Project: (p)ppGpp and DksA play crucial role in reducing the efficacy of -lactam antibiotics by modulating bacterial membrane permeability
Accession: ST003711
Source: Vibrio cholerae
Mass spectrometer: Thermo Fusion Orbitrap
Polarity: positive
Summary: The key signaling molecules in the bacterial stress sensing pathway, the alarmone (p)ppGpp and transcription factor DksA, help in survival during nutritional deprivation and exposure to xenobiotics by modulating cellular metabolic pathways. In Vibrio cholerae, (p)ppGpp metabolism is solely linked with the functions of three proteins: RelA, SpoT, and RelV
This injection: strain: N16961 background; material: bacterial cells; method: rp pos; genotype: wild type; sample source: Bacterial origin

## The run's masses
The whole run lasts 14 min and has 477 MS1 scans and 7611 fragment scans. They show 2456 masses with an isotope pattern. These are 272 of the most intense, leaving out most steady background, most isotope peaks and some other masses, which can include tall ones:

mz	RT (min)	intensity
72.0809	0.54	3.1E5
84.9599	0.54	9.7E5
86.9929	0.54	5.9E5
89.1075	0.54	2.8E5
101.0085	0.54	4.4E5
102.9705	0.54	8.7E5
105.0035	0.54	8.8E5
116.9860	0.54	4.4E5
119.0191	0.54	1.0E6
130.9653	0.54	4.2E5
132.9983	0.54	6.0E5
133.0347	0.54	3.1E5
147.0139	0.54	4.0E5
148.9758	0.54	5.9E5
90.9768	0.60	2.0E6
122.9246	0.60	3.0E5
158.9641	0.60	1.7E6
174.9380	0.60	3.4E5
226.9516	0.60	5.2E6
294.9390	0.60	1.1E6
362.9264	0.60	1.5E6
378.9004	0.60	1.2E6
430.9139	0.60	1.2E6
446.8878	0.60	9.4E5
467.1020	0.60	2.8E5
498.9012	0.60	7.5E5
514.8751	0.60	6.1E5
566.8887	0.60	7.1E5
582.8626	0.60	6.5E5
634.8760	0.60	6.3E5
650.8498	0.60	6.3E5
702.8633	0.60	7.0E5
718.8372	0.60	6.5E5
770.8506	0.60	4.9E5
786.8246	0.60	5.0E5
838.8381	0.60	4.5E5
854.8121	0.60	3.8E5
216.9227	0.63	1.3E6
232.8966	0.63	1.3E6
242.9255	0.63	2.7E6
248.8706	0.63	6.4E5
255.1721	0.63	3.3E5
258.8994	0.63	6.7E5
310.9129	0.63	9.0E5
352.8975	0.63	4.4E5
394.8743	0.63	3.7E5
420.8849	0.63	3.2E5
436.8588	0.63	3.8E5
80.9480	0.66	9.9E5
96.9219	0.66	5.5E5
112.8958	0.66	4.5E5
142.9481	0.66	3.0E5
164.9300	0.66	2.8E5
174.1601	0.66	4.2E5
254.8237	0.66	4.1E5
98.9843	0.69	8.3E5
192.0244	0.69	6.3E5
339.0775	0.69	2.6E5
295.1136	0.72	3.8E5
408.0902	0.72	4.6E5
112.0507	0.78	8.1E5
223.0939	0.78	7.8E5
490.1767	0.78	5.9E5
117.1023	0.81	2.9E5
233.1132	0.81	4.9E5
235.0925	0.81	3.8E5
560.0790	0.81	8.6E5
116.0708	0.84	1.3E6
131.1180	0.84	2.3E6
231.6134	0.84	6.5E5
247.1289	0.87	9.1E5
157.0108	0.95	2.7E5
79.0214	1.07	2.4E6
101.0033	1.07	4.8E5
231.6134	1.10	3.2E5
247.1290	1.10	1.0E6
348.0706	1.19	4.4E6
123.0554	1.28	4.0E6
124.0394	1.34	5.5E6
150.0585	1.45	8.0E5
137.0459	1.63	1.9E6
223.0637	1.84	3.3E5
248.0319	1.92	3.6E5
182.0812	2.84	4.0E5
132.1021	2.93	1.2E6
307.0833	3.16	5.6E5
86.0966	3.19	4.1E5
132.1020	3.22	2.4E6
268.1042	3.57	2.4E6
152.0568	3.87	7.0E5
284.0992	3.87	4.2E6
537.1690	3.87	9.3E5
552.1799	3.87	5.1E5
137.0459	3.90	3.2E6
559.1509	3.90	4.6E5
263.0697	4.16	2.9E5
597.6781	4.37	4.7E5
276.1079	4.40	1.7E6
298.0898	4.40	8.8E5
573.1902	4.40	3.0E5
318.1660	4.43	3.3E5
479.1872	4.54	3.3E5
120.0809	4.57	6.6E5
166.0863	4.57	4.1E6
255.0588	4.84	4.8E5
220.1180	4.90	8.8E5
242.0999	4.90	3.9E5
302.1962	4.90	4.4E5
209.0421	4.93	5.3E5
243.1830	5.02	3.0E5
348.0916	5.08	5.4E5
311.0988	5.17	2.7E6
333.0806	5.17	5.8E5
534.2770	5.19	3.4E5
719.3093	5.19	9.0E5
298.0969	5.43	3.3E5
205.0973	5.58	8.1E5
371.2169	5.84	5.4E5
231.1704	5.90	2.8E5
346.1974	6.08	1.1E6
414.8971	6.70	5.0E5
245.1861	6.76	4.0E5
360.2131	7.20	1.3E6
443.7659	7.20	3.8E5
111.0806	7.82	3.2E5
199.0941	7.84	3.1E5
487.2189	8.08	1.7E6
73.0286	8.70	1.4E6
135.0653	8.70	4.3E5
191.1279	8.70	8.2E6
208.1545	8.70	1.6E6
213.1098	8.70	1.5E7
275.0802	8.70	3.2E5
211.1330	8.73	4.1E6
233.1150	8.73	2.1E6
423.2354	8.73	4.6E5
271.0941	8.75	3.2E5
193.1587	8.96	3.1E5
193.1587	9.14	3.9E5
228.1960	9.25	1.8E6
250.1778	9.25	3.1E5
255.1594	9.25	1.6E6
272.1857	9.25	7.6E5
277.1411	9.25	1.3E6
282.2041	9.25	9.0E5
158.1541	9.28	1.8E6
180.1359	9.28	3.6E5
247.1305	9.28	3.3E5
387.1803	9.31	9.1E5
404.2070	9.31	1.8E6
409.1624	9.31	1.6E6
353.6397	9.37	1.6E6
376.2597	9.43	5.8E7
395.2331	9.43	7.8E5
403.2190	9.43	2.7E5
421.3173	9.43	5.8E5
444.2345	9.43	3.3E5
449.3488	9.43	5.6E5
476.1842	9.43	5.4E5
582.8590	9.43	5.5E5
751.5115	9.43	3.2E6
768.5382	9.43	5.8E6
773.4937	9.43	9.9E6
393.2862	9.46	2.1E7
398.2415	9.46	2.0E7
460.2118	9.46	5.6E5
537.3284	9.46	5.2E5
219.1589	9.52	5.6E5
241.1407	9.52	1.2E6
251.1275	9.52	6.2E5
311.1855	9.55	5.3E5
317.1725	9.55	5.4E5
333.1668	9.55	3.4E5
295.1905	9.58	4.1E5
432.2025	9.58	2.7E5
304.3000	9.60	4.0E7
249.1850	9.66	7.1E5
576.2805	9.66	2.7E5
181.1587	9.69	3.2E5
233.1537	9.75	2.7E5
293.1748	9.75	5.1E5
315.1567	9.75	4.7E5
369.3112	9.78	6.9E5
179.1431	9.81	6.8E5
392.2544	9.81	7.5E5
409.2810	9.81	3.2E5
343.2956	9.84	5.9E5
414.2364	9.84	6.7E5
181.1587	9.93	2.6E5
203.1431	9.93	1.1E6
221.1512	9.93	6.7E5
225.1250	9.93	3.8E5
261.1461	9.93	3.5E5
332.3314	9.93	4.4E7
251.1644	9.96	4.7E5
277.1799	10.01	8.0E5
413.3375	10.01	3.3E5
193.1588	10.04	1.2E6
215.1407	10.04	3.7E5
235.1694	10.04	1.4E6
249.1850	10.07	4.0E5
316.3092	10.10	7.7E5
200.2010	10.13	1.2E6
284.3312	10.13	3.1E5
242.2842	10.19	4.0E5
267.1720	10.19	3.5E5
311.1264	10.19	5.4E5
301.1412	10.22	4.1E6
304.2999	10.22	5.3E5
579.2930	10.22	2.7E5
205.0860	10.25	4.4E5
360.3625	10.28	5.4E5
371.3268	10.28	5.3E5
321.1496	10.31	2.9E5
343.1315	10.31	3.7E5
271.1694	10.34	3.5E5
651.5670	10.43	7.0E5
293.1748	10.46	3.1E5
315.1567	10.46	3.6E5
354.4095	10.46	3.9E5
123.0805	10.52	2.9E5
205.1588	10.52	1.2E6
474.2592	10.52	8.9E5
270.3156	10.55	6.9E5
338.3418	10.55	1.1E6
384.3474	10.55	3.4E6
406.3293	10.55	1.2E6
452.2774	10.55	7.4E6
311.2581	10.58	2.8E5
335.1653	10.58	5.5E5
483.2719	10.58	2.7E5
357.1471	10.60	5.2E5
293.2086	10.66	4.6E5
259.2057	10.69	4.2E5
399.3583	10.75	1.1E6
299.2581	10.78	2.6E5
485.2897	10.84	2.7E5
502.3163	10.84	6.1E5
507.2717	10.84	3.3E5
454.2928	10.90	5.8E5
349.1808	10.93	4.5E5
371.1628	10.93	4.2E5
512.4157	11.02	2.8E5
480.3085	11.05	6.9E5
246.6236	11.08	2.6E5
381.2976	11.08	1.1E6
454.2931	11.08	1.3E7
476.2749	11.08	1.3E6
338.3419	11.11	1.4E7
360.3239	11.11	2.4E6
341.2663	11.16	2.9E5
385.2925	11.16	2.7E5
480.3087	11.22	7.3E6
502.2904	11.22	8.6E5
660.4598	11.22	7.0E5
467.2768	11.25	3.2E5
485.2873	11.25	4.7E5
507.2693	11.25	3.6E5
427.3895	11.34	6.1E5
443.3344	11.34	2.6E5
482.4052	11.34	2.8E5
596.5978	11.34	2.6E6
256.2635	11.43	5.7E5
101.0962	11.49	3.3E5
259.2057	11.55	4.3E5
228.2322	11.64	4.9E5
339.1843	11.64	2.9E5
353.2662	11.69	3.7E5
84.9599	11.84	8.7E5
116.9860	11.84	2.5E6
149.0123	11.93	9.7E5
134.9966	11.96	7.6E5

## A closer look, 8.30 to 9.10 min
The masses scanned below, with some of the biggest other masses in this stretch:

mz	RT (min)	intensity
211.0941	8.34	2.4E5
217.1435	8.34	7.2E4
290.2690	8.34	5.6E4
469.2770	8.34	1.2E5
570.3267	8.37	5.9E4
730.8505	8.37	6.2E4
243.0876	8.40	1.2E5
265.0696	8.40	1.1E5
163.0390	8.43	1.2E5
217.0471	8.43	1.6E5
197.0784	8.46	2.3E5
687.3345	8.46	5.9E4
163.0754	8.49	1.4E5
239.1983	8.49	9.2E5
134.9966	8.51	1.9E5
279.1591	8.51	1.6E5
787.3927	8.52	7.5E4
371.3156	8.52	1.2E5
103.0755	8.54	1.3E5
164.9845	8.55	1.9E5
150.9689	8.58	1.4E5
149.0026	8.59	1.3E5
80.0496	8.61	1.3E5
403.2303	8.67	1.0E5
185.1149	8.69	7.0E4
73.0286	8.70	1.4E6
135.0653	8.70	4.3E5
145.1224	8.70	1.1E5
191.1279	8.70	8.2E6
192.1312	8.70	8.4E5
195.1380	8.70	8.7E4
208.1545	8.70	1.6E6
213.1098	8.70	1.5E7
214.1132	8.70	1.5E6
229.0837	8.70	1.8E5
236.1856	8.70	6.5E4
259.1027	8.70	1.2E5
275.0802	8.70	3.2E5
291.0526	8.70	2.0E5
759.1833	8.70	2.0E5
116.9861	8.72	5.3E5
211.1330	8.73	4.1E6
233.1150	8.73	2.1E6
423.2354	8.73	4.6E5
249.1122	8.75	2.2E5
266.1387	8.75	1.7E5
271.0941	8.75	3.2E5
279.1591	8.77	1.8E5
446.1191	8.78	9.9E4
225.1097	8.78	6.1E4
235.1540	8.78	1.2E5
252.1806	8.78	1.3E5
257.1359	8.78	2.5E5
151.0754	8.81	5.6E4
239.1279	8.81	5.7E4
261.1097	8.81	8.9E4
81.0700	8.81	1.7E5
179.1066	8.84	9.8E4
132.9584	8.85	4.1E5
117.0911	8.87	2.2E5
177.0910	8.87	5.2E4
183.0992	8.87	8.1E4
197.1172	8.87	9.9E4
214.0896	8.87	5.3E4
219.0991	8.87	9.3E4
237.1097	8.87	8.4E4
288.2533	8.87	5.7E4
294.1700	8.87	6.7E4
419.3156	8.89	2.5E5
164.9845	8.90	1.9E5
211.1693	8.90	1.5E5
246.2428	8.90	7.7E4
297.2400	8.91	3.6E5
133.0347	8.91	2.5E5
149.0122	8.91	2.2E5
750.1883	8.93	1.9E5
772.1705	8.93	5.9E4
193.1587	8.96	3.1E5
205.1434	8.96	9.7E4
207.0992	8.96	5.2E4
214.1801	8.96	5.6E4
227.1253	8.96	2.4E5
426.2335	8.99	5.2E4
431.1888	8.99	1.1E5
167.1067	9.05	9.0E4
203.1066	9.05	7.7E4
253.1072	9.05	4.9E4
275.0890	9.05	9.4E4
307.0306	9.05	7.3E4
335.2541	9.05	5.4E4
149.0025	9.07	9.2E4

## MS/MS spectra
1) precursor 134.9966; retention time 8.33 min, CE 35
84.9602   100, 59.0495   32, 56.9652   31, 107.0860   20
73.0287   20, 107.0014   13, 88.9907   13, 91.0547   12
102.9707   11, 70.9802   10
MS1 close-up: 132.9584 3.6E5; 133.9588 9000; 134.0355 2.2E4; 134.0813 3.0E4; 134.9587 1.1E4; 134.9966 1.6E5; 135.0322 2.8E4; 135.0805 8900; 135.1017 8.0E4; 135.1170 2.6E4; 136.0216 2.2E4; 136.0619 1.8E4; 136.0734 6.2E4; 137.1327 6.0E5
Reads as metal adduct ion. Estimated probability 0.85. The spectrum may be mixed.

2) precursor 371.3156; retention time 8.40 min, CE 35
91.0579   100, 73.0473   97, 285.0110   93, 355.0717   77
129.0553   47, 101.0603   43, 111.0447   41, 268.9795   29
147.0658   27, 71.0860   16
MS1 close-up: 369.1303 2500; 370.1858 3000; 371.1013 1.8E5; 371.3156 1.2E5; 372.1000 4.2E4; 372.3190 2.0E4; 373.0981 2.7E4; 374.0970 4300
Fragments: 129.0553 C6H9O3+, 101.0603 C5H9O2+. Ion formula C22H43O4+; adduct and structure open. Some main peaks are unassigned, so the spectrum may be mixed. The spectrum may be mixed.

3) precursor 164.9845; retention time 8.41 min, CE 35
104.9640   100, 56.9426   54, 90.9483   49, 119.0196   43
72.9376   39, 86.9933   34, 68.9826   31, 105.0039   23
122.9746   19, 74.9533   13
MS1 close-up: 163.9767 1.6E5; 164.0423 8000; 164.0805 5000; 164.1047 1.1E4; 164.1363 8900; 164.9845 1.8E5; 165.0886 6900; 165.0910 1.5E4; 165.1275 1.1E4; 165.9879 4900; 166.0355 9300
Reads as inorganic or metal-containing ion. Estimated probability 0.80.

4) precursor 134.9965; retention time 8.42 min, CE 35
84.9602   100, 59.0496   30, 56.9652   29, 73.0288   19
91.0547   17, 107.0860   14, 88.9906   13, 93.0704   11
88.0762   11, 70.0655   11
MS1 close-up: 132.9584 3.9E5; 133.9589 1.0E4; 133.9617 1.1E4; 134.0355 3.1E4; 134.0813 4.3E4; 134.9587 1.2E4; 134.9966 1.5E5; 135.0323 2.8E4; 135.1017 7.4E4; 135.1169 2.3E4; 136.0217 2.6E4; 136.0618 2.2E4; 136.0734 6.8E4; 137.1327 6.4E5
Reads as metal adduct ion. Estimated probability 0.85. The spectrum may be mixed.

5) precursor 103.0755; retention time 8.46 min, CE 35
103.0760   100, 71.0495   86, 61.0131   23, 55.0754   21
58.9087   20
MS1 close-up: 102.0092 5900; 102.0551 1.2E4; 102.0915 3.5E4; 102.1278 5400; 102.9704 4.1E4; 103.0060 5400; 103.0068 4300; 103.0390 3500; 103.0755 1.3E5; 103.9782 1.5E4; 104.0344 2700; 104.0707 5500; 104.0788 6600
Losses from the precursor: CH4O to 71.0495. Likely formula C5H10O2 ([M+H]+, ion C5H11O2+). Estimated probability 0.77.
Structure candidates for C5H10O2 [M+H]+, most likely first:
  Methyl butyrate, CCCC(=O)OC: 0.31
  2-methoxy-3-methylcyclopropan-1-ol, COC1C(C)C1O: 0.05
  2-methoxy-2-methyloxetane, COC1(C)CCO1: 0.04
  other: 0.60

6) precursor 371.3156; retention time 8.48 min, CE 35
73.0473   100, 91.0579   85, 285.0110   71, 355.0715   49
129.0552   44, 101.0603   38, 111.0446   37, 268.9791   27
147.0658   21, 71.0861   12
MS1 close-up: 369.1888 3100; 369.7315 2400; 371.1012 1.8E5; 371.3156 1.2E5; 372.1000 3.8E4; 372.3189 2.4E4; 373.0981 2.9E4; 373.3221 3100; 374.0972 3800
Peaks explained: 147.0658 C6H11O4+, 129.0552 C6H9O3+, 111.0446 C6H7O2+, 101.0603 C5H9O2+. Ion formula C22H43O4+; adduct and structure open. Some main peaks are unassigned, so the spectrum may be mixed. The spectrum may be mixed.

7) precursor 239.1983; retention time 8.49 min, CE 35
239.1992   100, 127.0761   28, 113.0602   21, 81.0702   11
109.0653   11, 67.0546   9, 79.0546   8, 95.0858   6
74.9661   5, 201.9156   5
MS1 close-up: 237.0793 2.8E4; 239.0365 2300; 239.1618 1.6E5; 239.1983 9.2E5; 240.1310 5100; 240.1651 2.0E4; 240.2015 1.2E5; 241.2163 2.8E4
Candidate ion formulas, none certain: C13H28NaO2+ 0.25. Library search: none.

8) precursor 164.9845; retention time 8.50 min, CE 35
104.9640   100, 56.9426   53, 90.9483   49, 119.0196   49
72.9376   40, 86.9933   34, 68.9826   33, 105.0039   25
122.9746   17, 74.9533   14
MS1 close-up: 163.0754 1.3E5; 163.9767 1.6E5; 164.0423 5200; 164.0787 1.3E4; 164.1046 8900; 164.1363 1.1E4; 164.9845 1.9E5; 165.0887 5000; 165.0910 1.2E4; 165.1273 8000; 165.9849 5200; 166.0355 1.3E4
Reads as inorganic or metal-containing ion. Estimated probability 0.80.

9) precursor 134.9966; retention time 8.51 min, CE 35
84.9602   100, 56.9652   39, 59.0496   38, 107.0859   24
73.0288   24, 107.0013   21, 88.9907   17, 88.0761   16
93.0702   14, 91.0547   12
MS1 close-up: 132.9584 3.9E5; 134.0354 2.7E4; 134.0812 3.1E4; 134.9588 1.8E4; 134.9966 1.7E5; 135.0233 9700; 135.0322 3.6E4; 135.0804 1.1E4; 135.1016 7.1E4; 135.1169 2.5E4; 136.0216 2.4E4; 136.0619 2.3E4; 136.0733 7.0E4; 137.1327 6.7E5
Reads as metal adduct ion. Estimated probability 0.85. The spectrum may be mixed.

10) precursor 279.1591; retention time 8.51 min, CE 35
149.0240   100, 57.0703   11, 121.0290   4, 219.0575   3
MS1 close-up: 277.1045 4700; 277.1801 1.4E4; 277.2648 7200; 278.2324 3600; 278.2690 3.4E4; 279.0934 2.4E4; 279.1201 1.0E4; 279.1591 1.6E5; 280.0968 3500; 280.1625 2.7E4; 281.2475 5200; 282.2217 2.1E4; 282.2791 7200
Fragments: 149.0240 C8H5O3+, 57.0703 C4H9+. [M+H]+ of C16H22O4; probably Dibutyl phthalate, CCCCOC(=O)c1ccccc1C(=O)OCCCC or a near isomer. Estimated probability 0.82. Likely class: Benzene and substituted derivatives.

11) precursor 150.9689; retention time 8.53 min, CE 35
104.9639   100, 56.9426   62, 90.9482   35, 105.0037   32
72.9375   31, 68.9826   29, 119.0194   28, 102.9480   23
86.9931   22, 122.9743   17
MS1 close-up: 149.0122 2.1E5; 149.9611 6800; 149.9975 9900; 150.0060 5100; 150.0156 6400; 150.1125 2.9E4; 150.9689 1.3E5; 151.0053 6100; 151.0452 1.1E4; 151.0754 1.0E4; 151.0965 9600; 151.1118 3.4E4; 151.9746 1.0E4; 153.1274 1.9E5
Reads as inorganic or metal-containing ion. Estimated probability 0.80.

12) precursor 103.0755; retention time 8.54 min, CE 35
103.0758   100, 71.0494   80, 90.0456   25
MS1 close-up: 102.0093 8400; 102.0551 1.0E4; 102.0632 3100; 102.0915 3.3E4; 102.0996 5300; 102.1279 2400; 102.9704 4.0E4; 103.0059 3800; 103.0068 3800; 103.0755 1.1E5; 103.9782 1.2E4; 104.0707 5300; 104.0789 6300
Losses from the precursor: CH4O to 71.0494. Likely formula C5H10O2 ([M+H]+, ion C5H11O2+). This scan alone may not settle the call. Estimated probability 0.71.
Structure candidates for C5H10O2 [M+H]+, most likely first:
  Methyl butyrate, CCCC(=O)OC: 0.29
  2-methoxy-3-methyloxetane, COC1OCC1C: 0.03
  2-methoxy-2-methyloxetane, COC1(C)CCO1: 0.03
  other: 0.65

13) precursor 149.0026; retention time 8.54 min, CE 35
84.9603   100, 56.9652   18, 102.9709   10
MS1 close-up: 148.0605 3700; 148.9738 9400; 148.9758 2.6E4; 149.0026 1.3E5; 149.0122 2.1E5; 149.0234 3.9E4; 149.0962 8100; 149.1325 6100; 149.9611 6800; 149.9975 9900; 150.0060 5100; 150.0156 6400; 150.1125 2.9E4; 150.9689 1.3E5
Probably not a sample metabolite as such: calcium adduct ion, CaC5H5N2O+. Estimated probability 0.70. The spectrum may be mixed.

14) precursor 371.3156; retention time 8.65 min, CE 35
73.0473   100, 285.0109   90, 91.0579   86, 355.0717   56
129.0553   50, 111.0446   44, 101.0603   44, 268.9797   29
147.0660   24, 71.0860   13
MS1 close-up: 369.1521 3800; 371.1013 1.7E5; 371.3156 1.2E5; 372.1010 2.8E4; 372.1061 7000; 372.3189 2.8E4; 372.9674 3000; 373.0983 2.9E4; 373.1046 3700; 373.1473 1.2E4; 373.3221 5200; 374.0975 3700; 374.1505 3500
Ion formula C22H43O4+; adduct and structure open. Some main peaks are unassigned, so the spectrum may be mixed. The spectrum may be mixed.

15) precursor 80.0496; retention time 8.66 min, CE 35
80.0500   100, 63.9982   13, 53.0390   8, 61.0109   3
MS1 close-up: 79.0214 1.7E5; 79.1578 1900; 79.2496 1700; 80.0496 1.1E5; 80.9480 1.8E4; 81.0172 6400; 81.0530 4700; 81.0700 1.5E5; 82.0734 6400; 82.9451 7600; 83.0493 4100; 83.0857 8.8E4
Losses from the precursor: HCN to 53.0390. Best ion formula, uncertain: C5H6N+.

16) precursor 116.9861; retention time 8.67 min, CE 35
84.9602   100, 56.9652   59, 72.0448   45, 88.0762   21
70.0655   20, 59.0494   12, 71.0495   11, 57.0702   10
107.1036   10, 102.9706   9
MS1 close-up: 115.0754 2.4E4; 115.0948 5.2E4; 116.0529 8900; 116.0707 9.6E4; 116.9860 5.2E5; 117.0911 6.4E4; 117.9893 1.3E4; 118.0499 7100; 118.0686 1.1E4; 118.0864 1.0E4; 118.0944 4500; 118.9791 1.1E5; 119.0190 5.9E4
Reads as inorganic or metal-containing ion. This scan alone may not settle the call. Estimated probability 0.78.

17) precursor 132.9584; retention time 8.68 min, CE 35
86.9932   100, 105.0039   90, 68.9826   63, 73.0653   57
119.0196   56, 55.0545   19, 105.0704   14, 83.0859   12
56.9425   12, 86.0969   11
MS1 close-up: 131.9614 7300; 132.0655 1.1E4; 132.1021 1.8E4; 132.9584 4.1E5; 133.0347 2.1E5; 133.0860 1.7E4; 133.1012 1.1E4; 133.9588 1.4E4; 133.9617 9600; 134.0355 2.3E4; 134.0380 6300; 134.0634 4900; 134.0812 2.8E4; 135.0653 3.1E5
Formula: undetermined. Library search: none.

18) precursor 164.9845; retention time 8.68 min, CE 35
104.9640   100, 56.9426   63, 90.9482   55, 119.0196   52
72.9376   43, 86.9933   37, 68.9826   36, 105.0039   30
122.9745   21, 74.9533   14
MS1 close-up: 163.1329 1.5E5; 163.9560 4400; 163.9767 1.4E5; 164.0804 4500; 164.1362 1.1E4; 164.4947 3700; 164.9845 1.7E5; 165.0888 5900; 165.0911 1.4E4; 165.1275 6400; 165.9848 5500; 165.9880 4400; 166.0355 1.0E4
Reads as inorganic or metal-containing ion. Estimated probability 0.80.

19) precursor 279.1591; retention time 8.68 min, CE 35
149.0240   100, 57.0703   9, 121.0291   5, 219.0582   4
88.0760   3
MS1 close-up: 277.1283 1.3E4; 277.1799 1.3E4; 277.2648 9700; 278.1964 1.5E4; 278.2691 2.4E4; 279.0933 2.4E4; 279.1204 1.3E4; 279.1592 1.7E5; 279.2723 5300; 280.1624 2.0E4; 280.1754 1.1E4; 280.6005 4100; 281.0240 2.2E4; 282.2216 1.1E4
Peaks explained: 149.0240 C8H5O3+, 57.0703 C4H9+. [M+H]+ of C16H22O4; probably Dibutyl phthalate, CCCCOC(=O)c1ccccc1C(=O)OCCCC or a near isomer. Estimated probability 0.82. Likely class: Benzene and substituted derivatives.

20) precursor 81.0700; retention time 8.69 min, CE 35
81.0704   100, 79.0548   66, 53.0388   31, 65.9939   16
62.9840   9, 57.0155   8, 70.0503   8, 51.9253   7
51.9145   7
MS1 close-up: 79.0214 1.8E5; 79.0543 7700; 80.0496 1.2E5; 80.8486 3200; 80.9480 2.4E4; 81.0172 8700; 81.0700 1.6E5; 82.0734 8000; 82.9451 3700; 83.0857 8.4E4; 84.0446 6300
Losses from the precursor: C2H4 to 53.0388. Ion formula C6H9+; adduct and structure open. This scan alone may not settle the call.

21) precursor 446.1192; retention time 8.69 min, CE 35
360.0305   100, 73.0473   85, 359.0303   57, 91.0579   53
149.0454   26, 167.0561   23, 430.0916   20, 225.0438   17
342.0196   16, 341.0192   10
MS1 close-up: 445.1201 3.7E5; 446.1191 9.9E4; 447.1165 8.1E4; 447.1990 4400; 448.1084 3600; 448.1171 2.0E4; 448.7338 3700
Reads as siloxane background ion. Estimated probability 0.95.

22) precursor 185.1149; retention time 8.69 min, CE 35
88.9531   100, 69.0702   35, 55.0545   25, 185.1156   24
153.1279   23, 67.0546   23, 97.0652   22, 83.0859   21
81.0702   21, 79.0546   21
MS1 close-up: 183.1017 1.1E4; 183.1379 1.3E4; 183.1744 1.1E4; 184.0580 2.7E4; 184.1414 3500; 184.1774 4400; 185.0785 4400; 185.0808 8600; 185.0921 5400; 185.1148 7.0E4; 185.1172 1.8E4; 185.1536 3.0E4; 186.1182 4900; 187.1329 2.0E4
Assigned ions: 69.0702 C5H9+, 55.0545 C4H7+. Best ion formula, uncertain: C8H18NaO3+. Estimated probability 0.64.

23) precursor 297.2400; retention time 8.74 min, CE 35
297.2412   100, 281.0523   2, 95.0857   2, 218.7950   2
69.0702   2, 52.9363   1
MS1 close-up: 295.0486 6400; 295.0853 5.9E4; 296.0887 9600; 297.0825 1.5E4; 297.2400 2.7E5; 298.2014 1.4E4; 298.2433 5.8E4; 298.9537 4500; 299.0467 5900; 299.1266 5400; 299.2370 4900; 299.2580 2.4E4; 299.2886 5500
Ion formula C16H34NaO3+; adduct and structure open. Another ion of the same compound would help confirm this.

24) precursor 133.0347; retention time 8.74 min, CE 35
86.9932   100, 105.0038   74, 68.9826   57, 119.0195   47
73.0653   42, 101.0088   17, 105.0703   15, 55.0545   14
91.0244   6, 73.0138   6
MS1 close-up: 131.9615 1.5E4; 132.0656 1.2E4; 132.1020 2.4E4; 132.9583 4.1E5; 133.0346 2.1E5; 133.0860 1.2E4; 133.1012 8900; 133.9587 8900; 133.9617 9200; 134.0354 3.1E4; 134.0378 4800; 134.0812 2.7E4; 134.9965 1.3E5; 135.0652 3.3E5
Probably not a sample metabolite as such: magnesium adduct ion, MgC3H9O4+. Estimated probability 0.97. The spectrum may be mixed.

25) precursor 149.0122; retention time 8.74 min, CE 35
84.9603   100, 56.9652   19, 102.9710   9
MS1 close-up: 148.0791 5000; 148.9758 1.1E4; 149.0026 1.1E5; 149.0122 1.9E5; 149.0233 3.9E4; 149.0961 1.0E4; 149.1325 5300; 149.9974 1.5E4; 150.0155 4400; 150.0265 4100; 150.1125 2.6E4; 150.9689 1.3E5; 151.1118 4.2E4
Probably not a sample metabolite as such: calcium adduct ion, CaC3H9O4+. Estimated probability 0.96.

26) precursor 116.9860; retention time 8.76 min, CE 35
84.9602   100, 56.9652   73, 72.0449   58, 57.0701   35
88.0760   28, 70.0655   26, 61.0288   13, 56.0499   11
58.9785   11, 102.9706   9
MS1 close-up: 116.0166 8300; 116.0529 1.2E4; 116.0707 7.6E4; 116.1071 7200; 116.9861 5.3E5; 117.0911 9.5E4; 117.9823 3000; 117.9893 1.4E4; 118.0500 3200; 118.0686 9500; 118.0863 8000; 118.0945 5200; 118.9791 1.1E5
Reads as inorganic or metal-containing ion. This scan alone may not settle the call. Estimated probability 0.78.

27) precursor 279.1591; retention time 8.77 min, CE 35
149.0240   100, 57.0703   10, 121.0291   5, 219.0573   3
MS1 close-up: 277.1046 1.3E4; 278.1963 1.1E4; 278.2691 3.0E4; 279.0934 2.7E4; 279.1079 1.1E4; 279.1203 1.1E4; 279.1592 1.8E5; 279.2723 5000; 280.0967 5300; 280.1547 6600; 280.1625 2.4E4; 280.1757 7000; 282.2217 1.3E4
Fragment formulas: 149.0240 C8H5O3+, 121.0291 C7H5O2+, 57.0703 C4H9+. [M+H]+ of C16H22O4; probably Dibutyl phthalate, CCCCOC(=O)c1ccccc1C(=O)OCCCC or a near isomer. Estimated probability 0.82. Likely class: Benzene and substituted derivatives.

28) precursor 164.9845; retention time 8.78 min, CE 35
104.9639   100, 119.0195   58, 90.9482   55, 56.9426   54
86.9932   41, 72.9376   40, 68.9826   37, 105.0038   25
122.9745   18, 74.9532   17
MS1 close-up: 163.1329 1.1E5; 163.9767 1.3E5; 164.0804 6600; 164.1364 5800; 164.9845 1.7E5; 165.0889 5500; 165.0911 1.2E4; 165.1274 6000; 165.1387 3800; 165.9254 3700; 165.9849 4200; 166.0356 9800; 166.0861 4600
Reads as inorganic or metal-containing ion. Estimated probability 0.80.

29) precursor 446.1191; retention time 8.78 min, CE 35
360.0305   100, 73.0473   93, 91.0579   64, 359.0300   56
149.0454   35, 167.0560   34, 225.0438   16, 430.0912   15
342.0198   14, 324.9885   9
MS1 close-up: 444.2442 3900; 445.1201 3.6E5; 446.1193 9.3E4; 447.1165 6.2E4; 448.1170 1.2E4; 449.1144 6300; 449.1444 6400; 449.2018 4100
Reads as siloxane background ion. Estimated probability 0.95.

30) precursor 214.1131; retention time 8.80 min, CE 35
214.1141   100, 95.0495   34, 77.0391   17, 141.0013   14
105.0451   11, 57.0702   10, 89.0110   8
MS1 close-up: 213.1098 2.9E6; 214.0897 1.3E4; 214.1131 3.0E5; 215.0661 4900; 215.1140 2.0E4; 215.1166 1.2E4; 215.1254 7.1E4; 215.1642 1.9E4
Formula: undetermined. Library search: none.

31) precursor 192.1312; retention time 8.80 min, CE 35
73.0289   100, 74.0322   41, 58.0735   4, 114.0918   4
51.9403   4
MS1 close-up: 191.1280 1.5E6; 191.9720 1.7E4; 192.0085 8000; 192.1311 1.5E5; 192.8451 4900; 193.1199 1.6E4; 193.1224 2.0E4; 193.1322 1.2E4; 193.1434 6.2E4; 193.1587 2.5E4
Likely formula C9H18O4 ([M+H]+, ion C9H19O4+). The selected precursor is its M+1 isotope peak. Estimated probability 0.88.

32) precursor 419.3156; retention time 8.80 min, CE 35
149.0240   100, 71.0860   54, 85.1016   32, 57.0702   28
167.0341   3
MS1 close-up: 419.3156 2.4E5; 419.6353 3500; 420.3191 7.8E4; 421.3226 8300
Candidate ion formulas, none certain: C26H43O4+ 0.89. If right, neutral C26H42O4, [M+H]+. If C26H43O4+: assigned product ions: 149.0240 C8H5O3+, 85.1016 C6H13+, 71.0860 C5H11+, 57.0702 C4H9+. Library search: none.

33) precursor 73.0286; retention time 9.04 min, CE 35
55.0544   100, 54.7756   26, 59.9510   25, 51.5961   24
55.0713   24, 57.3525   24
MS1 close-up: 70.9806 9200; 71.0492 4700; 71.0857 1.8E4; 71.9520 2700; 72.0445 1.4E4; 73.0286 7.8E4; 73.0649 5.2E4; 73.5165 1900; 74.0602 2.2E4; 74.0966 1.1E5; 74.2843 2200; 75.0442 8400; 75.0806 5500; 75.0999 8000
Best ion formula, uncertain: C3H5O2+. Some main peaks are unassigned, so the spectrum may be mixed.

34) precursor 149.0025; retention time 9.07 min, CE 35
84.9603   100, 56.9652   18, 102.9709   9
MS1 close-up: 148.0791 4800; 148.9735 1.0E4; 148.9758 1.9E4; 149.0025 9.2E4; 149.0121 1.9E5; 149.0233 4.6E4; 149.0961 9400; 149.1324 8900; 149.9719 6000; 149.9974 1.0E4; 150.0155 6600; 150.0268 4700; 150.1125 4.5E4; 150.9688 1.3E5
Reads as inorganic or metal-containing ion. Estimated probability 0.80. The spectrum may be mixed.

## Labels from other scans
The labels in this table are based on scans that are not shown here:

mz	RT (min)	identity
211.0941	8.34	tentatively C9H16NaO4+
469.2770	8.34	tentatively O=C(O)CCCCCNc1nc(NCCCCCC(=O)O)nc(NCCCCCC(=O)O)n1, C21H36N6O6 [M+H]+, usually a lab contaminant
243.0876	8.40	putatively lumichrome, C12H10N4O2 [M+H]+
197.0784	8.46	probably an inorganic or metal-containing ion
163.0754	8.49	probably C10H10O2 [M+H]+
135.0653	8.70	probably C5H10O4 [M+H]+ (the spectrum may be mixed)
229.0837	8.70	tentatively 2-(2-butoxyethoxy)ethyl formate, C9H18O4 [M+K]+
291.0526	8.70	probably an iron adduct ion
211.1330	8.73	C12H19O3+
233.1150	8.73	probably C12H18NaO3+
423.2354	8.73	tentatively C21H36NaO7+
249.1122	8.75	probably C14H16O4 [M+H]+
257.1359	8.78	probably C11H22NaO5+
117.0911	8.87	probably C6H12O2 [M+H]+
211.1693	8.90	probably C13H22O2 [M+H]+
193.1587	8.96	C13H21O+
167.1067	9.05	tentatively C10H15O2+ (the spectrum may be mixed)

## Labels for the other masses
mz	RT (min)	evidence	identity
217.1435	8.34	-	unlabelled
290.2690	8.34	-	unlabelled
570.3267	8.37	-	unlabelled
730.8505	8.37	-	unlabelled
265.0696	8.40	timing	probably [M+Na]+ of the molecule that gives 243.0876 (putatively lumichrome)
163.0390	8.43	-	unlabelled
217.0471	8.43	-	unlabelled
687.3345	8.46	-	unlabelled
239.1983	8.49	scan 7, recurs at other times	unlabelled (perhaps background, or a peak's tail)
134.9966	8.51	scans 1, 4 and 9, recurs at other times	probably a metal adduct ion (perhaps background, or a peak's tail)
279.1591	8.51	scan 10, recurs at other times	likely Dibutyl phthalate or an isomer, C16H22O4 [M+H]+, usually a lab contaminant (perhaps background, or a peak's tail)
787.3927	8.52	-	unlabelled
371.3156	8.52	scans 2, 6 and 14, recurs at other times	probably C22H43O4+ (the spectrum may be mixed) (perhaps background, or a peak's tail)
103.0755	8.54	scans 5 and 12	probably C5H10O2 [M+H]+
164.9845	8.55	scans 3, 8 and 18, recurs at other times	probably an inorganic or metal-containing ion (perhaps background, or a peak's tail)
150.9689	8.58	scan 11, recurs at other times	probably an inorganic or metal-containing ion (perhaps background, or a peak's tail)
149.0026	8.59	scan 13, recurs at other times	probably a calcium adduct ion (perhaps background, or a peak's tail)
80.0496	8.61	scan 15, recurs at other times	tentatively C5H6N+ (perhaps background, or a peak's tail)
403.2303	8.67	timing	probably [2M+Na]+ of the molecule that gives 229.0837 (tentatively 2-(2-butoxyethoxy)ethyl formate)
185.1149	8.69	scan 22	tentatively C8H18NaO3+
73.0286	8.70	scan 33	tentatively C3H5O2+ (the spectrum may be mixed)
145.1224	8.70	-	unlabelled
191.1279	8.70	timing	probably [M+H]+ of the molecule that gives 229.0837 (tentatively 2-(2-butoxyethoxy)ethyl formate)
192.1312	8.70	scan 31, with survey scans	probably an isotope peak of 191.1279
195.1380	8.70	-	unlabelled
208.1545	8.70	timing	probably [M+NH4]+ of the molecule that gives 229.0837 (tentatively 2-(2-butoxyethoxy)ethyl formate)
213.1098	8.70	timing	probably [M+Na]+ of the molecule that gives 229.0837 (tentatively 2-(2-butoxyethoxy)ethyl formate)
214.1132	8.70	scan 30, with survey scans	probably an isotope peak of 213.1098
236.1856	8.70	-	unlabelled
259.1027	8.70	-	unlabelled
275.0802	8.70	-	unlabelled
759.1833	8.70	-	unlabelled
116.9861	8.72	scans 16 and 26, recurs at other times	probably an inorganic or metal-containing ion (perhaps background, or a peak's tail)
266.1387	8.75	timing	probably [M+NH4]+ of the molecule that gives 249.1122 (C14H16O4)
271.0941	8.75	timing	probably [M+Na]+ of the molecule that gives 249.1122 (C14H16O4)
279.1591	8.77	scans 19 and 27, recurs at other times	likely Dibutyl phthalate or an isomer, C16H22O4 [M+H]+, usually a lab contaminant (perhaps background, or a peak's tail)
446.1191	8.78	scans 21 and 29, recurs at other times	probably a siloxane background ion (perhaps background, or a peak's tail)
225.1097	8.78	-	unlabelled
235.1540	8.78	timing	probably [M+H]+ of the molecule that gives 257.1359 (C11H22O5)
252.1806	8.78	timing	probably [M+NH4]+ of the molecule that gives 257.1359 (C11H22O5)
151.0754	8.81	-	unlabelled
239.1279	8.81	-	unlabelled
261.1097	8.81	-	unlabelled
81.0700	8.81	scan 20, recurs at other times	probably C6H9+ (perhaps background, or a peak's tail)
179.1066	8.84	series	probably a PEG-type polymer or detergent, one of a series with steps of C2H4O
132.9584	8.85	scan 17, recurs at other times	unlabelled (perhaps background, or a peak's tail)
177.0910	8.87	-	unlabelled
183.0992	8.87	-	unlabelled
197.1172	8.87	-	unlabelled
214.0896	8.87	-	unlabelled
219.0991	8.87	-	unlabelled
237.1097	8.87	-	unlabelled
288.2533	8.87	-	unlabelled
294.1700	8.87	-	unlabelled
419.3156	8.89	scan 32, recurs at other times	unlabelled (perhaps background, or a peak's tail)
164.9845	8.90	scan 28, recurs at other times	probably an inorganic or metal-containing ion (perhaps background, or a peak's tail)
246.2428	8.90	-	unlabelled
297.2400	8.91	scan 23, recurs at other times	probably C16H34NaO3+ (perhaps background, or a peak's tail)
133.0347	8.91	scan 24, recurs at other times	probably a magnesium adduct ion (perhaps background, or a peak's tail)
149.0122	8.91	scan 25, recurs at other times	probably a calcium adduct ion (perhaps background, or a peak's tail)
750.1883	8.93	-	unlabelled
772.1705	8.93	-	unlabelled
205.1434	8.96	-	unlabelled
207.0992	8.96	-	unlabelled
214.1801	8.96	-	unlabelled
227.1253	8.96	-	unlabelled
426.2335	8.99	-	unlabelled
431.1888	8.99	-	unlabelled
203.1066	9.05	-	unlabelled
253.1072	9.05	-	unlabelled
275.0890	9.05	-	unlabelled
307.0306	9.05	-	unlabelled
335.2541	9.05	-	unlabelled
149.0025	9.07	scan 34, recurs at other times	probably an inorganic or metal-containing ion (perhaps background, or a peak's tail)

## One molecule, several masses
- At 8.40 min, 2 masses probably come from one molecule, putatively lumichrome (C12H10N4O2): 243.0876 [M+H]+ and 265.0696 [M+Na]+.
- At 8.70 min, 5 masses probably come from one molecule, tentatively 2-(2-butoxyethoxy)ethyl formate (C9H18O4): 229.0837 [M+K]+, 191.1279 [M+H]+, 213.1098 [M+Na]+, 208.1545 [M+NH4]+ and 403.2303 [2M+Na]+.
- At 8.75 min, 3 masses probably come from one molecule, C14H16O4: 249.1122 [M+H]+, 271.0941 [M+Na]+ and 266.1387 [M+NH4]+.
- At 8.78 min, 3 masses probably come from one molecule, C11H22O5: 257.1359 [M+Na]+, 235.1540 [M+H]+ and 252.1806 [M+NH4]+.